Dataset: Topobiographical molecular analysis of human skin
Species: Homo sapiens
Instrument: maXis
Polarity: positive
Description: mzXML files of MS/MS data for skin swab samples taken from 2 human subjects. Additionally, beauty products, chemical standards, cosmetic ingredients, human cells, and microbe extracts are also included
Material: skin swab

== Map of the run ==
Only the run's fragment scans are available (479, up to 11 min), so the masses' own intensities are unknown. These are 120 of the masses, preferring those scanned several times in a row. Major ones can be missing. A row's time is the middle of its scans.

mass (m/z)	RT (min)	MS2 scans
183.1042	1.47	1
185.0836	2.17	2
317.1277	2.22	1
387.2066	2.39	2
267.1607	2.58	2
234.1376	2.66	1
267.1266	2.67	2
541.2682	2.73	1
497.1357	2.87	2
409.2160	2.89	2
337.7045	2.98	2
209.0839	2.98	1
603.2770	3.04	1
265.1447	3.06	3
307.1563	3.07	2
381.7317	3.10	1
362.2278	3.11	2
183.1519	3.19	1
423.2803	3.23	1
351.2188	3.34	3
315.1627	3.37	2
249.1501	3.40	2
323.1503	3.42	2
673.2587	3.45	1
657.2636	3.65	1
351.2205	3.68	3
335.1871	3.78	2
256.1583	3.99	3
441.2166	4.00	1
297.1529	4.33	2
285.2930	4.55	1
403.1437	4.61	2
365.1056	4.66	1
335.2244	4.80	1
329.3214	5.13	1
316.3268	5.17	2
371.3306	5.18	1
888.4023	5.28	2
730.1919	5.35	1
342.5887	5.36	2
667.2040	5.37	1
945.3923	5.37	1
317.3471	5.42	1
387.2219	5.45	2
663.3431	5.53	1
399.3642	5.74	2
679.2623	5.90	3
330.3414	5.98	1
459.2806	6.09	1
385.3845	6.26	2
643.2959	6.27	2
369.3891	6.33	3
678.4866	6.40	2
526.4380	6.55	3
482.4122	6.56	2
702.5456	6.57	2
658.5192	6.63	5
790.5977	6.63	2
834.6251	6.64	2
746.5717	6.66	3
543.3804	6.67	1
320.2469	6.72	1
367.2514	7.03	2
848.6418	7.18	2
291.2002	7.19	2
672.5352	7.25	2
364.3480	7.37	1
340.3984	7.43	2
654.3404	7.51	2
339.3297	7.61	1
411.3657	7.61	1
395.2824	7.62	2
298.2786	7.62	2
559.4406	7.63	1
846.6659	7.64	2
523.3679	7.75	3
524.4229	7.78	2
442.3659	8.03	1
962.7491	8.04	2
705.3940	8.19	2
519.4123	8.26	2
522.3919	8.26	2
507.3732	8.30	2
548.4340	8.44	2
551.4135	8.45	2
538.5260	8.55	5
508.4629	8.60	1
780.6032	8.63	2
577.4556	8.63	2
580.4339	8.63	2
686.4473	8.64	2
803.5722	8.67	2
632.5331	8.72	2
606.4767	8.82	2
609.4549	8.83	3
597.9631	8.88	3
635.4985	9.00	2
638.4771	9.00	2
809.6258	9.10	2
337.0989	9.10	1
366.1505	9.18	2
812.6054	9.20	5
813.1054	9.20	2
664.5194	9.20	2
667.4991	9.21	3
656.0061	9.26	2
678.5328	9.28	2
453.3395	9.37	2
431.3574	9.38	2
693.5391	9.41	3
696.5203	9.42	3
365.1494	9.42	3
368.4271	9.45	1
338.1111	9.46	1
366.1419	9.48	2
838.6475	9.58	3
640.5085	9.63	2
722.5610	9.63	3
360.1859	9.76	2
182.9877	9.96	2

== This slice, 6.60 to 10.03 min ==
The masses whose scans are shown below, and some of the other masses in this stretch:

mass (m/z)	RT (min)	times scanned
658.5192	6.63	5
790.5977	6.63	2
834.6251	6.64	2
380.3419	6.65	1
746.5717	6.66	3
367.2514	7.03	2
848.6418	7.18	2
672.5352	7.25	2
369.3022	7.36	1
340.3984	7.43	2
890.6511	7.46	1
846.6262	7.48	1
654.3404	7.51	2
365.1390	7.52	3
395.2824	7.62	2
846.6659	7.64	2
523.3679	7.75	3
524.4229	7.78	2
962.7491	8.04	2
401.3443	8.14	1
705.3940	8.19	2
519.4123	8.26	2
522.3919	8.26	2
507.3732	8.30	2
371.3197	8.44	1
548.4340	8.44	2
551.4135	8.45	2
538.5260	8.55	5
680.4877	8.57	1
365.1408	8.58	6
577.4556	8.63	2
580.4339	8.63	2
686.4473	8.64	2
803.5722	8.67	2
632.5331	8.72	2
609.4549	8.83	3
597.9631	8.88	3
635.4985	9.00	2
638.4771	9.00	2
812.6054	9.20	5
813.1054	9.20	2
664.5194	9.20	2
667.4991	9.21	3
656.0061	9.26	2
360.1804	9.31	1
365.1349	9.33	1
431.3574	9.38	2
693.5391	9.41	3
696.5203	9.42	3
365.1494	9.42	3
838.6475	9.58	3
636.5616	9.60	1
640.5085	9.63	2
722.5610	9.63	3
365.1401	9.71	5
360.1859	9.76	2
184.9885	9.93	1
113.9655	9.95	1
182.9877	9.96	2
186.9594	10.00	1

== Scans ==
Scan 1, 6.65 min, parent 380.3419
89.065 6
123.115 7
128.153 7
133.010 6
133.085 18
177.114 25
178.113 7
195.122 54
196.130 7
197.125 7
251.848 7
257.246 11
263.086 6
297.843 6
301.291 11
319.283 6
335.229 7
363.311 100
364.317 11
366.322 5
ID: Tentatively 3,6,9,12-Tetraoxatetracosan-1-ol, CCCCCCCCCCCCOCCOCCOCCOCCO or a related isomer (C20H42O5, [M+NH4]+).
Annotated peaks:
- 123.115 C9H15+
- 195.122 C8H19O5+ (loss of C12H27N)
- 319.283 C18H39O4+ (loss of C2H7NO)
- 363.311 C20H43O5+ (loss of NH3)

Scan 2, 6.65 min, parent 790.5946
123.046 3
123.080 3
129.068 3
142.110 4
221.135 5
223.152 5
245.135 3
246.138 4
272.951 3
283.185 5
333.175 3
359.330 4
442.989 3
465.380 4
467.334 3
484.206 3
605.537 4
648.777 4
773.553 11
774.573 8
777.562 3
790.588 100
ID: Ion formula probably C39H84NO14+. This scan alone may not settle the call.
Annotated peaks:
- 123.080 C8H11O+
- 129.068 C10H9+
- 221.135 C10H21O5+
- 223.152 C10H23O5+
- 245.135 C12H21O5+
- 359.330 C25H43O+
- 465.380 C25H53O7+
- 605.537 C35H73O7+ (loss of C4H11NO7)
- 773.553 C39H81O14+ (loss of NH3)
- 790.588 precursor

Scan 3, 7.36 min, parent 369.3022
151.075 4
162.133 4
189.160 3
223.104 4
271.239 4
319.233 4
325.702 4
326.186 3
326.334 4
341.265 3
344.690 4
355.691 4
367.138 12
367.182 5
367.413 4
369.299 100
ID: Ion formula probably C22H41O4+. This scan alone may not settle the call.

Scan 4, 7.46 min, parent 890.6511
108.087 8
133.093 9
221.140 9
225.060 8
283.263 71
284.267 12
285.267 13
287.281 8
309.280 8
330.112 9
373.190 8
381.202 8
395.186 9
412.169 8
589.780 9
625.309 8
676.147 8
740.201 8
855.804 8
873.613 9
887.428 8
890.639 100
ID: Ion formula probably C48H93NO11P+. This scan alone may not settle the call.
Structure candidates for C48H89O11P [M+NH4]+, most likely first:
- 9% CCCCCC=CCC=CCCCCCCCC(=O)OCC(COP(=O)(O)OCC(CO)OC(=O)CCCCCCCCCCC)OC(=O)CCCCCCCCCCC
- 9% CCCCC=CCCCCCCCC(=O)OCC(COP(=O)(O)OCC(CO)OC(=O)CCCCCCCCCCC)OC(=O)CCCCCCCC=CCCCCCC
- 5% CCCC=CCC=CCCCCCCCC(=O)OCC(COP(=O)(O)OCC(CO)OC(=O)CCCCCCCCCCC)OC(=O)CCCCCCCCCCCCC
- 4% CCCCC=CCCCCCCCC(=O)OCC(COP(=O)(O)OCC(CO)OC(=O)CCCCCCCCCCCCC)OC(=O)CCCCCCCC=CCCCC
- 73% something else
Annotated peaks:
- 225.060 C7H13O8+
- 283.263 C18H35O2+
- 309.280 C20H37O2+
- 873.613 C48H90O11P+ (loss of NH3)
- 890.639 precursor

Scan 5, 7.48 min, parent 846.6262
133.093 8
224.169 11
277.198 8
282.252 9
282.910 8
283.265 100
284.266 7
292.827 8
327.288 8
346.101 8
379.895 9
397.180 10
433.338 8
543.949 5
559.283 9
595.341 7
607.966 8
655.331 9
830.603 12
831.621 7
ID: Likely formula C46H85O10P ([M+NH4]+, ion C46H89NO10P+). This scan alone may not settle the call.
Annotated peaks:
- 277.198 C14H29O5+
- 283.265 C18H35O2+
- 327.288 C20H39O3+
- 433.338 C24H50O4P+

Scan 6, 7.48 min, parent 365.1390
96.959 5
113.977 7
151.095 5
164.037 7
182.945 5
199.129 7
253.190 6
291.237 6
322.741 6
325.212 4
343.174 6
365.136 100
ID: Ion formula C20H22NaO5+; adduct and structure open. This ion alone may not settle the call.

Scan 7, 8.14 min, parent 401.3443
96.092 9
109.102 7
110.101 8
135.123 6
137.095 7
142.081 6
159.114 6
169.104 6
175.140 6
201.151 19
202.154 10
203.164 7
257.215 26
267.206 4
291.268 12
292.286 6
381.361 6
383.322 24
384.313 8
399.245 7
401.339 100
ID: Ion formula probably C27H45O2+. This scan alone may not settle the call.

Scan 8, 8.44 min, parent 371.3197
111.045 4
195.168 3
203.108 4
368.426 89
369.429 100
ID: Ion formula C22H43O4+; adduct and structure open. Some main peaks are unassigned, so the spectrum may be mixed.

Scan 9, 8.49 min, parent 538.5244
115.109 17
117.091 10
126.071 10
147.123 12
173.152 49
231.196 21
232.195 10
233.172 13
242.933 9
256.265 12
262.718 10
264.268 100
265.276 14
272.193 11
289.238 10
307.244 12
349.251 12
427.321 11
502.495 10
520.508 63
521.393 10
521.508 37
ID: Likely formula C34H67NO3 ([M+H]+, ion C34H68NO3+).
Annotated peaks:
- 117.091 C6H13O2+
- 173.152 C10H21O2+
- 231.196 C13H27O3+
- 256.265 C16H34NO+
- 264.268 C18H34N+
- 502.495 C34H64NO+ (loss of 2 H2O)
- 520.508 C34H66NO2+ (loss of H2O)

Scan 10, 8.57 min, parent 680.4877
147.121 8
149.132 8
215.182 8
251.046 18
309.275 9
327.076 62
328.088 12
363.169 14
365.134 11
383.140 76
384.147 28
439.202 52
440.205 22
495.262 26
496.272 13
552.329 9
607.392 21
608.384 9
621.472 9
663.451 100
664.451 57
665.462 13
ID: Ion formula probably C42H67NO4P+.
Annotated peaks:
- 149.132 C11H17+
- 383.140 C22H24O4P+
- 439.202 C26H32O4P+
- 495.262 C30H40O4P+ (loss of C12H27N)
- 607.392 C38H56O4P+ (loss of C4H11N)
- 608.384 C37H55NO4P+ (loss of C5H12)
- 663.451 C42H64O4P+ (loss of NH3)
- 664.451 C41H63NO4P+ (loss of CH4)

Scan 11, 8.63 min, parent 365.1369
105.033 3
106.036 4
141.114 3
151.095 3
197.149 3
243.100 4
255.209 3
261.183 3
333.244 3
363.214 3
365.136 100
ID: Ion formula C20H22NaO5+; adduct and structure open. This ion alone may not settle the call.

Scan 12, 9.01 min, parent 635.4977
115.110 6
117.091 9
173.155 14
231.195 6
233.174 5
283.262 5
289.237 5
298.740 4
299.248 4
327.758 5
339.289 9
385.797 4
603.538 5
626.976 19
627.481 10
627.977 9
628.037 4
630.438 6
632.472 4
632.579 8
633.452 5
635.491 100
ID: Ion formula probably C37H67N2O6+. This ion alone may not settle the call.

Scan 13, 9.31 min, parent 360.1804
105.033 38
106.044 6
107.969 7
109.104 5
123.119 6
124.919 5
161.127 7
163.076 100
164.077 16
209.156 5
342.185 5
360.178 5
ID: Tentatively Di(propylene glycol) dibenzoate, CC(COCC(C)OC(=O)c1ccccc1)OC(=O)c1ccccc1 or a related isomer (C20H22O5, [M+NH4]+). This scan alone may not settle the call.
Structure candidates for C20H22O5 [M+NH4]+, most likely first:
- 25% Di(propylene glycol) dibenzoate, CC(COCC(C)OC(=O)c1ccccc1)OC(=O)c1ccccc1
- 10% 2-(2-benzoyloxypropoxy)propyl benzoate, CC(COC(=O)c1ccccc1)OCC(C)OC(=O)c1ccccc1
- 7% 3-(3-benzoyloxypropoxy)propyl benzoate, O=C(OCCCOCCCOC(=O)c1ccccc1)c1ccccc1
- 6% 2-(1-benzoyloxypropan-2-yloxy)propyl benzoate, CC(COC(=O)c1ccccc1)OC(C)COC(=O)c1ccccc1
- 52% something else
Annotated peaks:
- 105.033 C7H5O+
- 163.076 C10H11O2+ (loss of C10H15NO3)
- 360.178 precursor

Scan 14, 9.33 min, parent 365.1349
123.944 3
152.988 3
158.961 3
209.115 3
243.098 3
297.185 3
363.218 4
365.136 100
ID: Appears at about the same time as scan 13, and together they fit one molecule, C20H22O5, as [M+NH4]+ there and [M+Na]+ here. So this ion is probably C20H22NaO5+.

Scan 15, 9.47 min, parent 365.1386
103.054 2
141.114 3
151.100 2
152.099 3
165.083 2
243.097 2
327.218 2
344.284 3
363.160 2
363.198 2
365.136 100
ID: Ion formula probably C20H22NaO5+. This scan alone may not settle the call.

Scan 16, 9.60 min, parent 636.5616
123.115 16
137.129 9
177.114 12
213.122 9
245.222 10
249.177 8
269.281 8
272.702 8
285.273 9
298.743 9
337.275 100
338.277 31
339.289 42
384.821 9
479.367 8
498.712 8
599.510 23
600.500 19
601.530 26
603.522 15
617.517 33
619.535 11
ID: Ion formula probably C39H74NO5+.
Annotated peaks:
- 123.115 C9H15+
- 245.222 C18H29+
- 269.281 C18H37O+
- 339.289 C21H39O3+
- 479.367 C29H51O5+ (loss of C10H23N)

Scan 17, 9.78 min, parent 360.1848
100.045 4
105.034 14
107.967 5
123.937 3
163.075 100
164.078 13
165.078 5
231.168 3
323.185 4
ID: [M+NH4]+ of C20H22O5; probably Di(propylene glycol) dibenzoate, CC(COCC(C)OC(=O)c1ccccc1)OC(=O)c1ccccc1 or a near isomer.
Structure candidates for C20H22O5 [M+NH4]+, most likely first:
- 33% Di(propylene glycol) dibenzoate, CC(COCC(C)OC(=O)c1ccccc1)OC(=O)c1ccccc1
- 14% 2-(2-benzoyloxypropoxy)propyl benzoate, CC(COC(=O)c1ccccc1)OCC(C)OC(=O)c1ccccc1
- 6% 2-(1-benzoyloxypropan-2-yloxy)propyl benzoate, CC(COC(=O)c1ccccc1)OC(C)COC(=O)c1ccccc1
- 4% 3-(3-benzoyloxypropoxy)propyl benzoate, O=C(OCCCOCCCOC(=O)c1ccccc1)c1ccccc1
- 43% something else
Annotated peaks:
- 105.034 C7H5O+
- 163.075 C10H11O2+ (loss of C10H15NO3)

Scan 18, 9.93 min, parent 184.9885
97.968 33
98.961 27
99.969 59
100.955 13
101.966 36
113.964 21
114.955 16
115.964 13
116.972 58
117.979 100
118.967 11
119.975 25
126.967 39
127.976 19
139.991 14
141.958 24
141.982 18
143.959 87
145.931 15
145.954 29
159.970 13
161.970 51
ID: Likely inorganic or metal-containing ion. This scan alone may not settle the call.

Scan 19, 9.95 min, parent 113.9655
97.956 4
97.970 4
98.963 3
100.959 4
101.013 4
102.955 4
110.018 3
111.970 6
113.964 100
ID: Likely inorganic or metal-containing ion.

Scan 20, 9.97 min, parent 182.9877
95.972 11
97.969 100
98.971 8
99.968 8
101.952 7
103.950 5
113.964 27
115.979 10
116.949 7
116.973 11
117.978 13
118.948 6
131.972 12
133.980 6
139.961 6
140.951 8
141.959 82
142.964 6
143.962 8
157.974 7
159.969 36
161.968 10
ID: Likely inorganic or metal-containing ion.

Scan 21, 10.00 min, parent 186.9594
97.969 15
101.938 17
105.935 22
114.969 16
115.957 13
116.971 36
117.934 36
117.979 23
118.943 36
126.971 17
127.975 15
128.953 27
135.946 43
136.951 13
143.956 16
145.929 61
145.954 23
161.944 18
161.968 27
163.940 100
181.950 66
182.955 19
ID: Likely inorganic or metal-containing ion.

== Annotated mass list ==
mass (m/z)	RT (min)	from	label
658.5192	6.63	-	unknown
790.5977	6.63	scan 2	tentatively C39H84NO14+
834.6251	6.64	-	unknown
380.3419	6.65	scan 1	tentatively 3,6,9,12-Tetraoxatetracosan-1-ol or an isomer, C20H42O5 [M+NH4]+, usually a lab contaminant
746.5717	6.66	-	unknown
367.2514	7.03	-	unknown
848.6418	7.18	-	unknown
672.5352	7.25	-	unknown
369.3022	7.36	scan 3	tentatively C22H41O4+
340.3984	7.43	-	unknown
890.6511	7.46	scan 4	tentatively C48H93NO11P+
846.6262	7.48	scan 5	probably C46H85O10P [M+NH4]+
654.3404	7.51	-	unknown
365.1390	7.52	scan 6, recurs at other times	probably C20H22NaO5+ (perhaps background, or a peak's tail)
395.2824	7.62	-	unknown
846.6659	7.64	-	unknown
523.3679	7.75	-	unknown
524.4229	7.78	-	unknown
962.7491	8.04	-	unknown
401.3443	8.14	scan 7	tentatively C27H45O2+
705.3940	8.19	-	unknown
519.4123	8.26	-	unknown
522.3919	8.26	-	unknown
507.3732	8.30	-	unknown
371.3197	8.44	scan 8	probably C22H43O4+ (the spectrum may be mixed)
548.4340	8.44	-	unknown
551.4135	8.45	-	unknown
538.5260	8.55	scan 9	probably C34H67NO3 [M+H]+
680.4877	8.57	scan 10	tentatively C42H67NO4P+
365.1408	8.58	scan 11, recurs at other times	probably C20H22NaO5+ (perhaps background, or a peak's tail)
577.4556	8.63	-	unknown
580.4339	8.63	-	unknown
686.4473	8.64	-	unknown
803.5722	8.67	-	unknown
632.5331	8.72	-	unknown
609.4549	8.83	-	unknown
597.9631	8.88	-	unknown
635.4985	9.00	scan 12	tentatively C37H67N2O6+
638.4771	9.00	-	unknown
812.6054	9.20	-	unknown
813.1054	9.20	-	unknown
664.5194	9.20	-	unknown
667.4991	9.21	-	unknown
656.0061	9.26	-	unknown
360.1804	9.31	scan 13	tentatively Di(propylene glycol) dibenzoate or an isomer, C20H22O5 [M+NH4]+, usually a lab contaminant
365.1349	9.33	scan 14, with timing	probably [M+Na]+ of the molecule that gives 360.1804 (tentatively Di(propylene glycol) dibenzoate or an isomer), usually a lab contaminant
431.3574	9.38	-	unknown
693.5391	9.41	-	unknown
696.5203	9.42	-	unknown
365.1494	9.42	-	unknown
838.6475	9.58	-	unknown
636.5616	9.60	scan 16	tentatively C39H74NO5+
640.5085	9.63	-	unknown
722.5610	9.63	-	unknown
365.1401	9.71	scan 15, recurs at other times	tentatively C20H22NaO5+ (perhaps background, or a peak's tail)
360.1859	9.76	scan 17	likely Di(propylene glycol) dibenzoate or an isomer, C20H22O5 [M+NH4]+, usually a lab contaminant
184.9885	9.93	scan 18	probably an inorganic or metal-containing ion
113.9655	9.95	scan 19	probably an inorganic or metal-containing ion
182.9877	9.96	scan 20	probably an inorganic or metal-containing ion
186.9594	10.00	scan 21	probably an inorganic or metal-containing ion

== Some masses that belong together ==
- At 9.31 min, 2 masses probably come from one molecule, tentatively Di(propylene glycol) dibenzoate or an isomer (C20H22O5), usually a lab contaminant: 360.1804 [M+NH4]+ and 365.1349 [M+Na]+.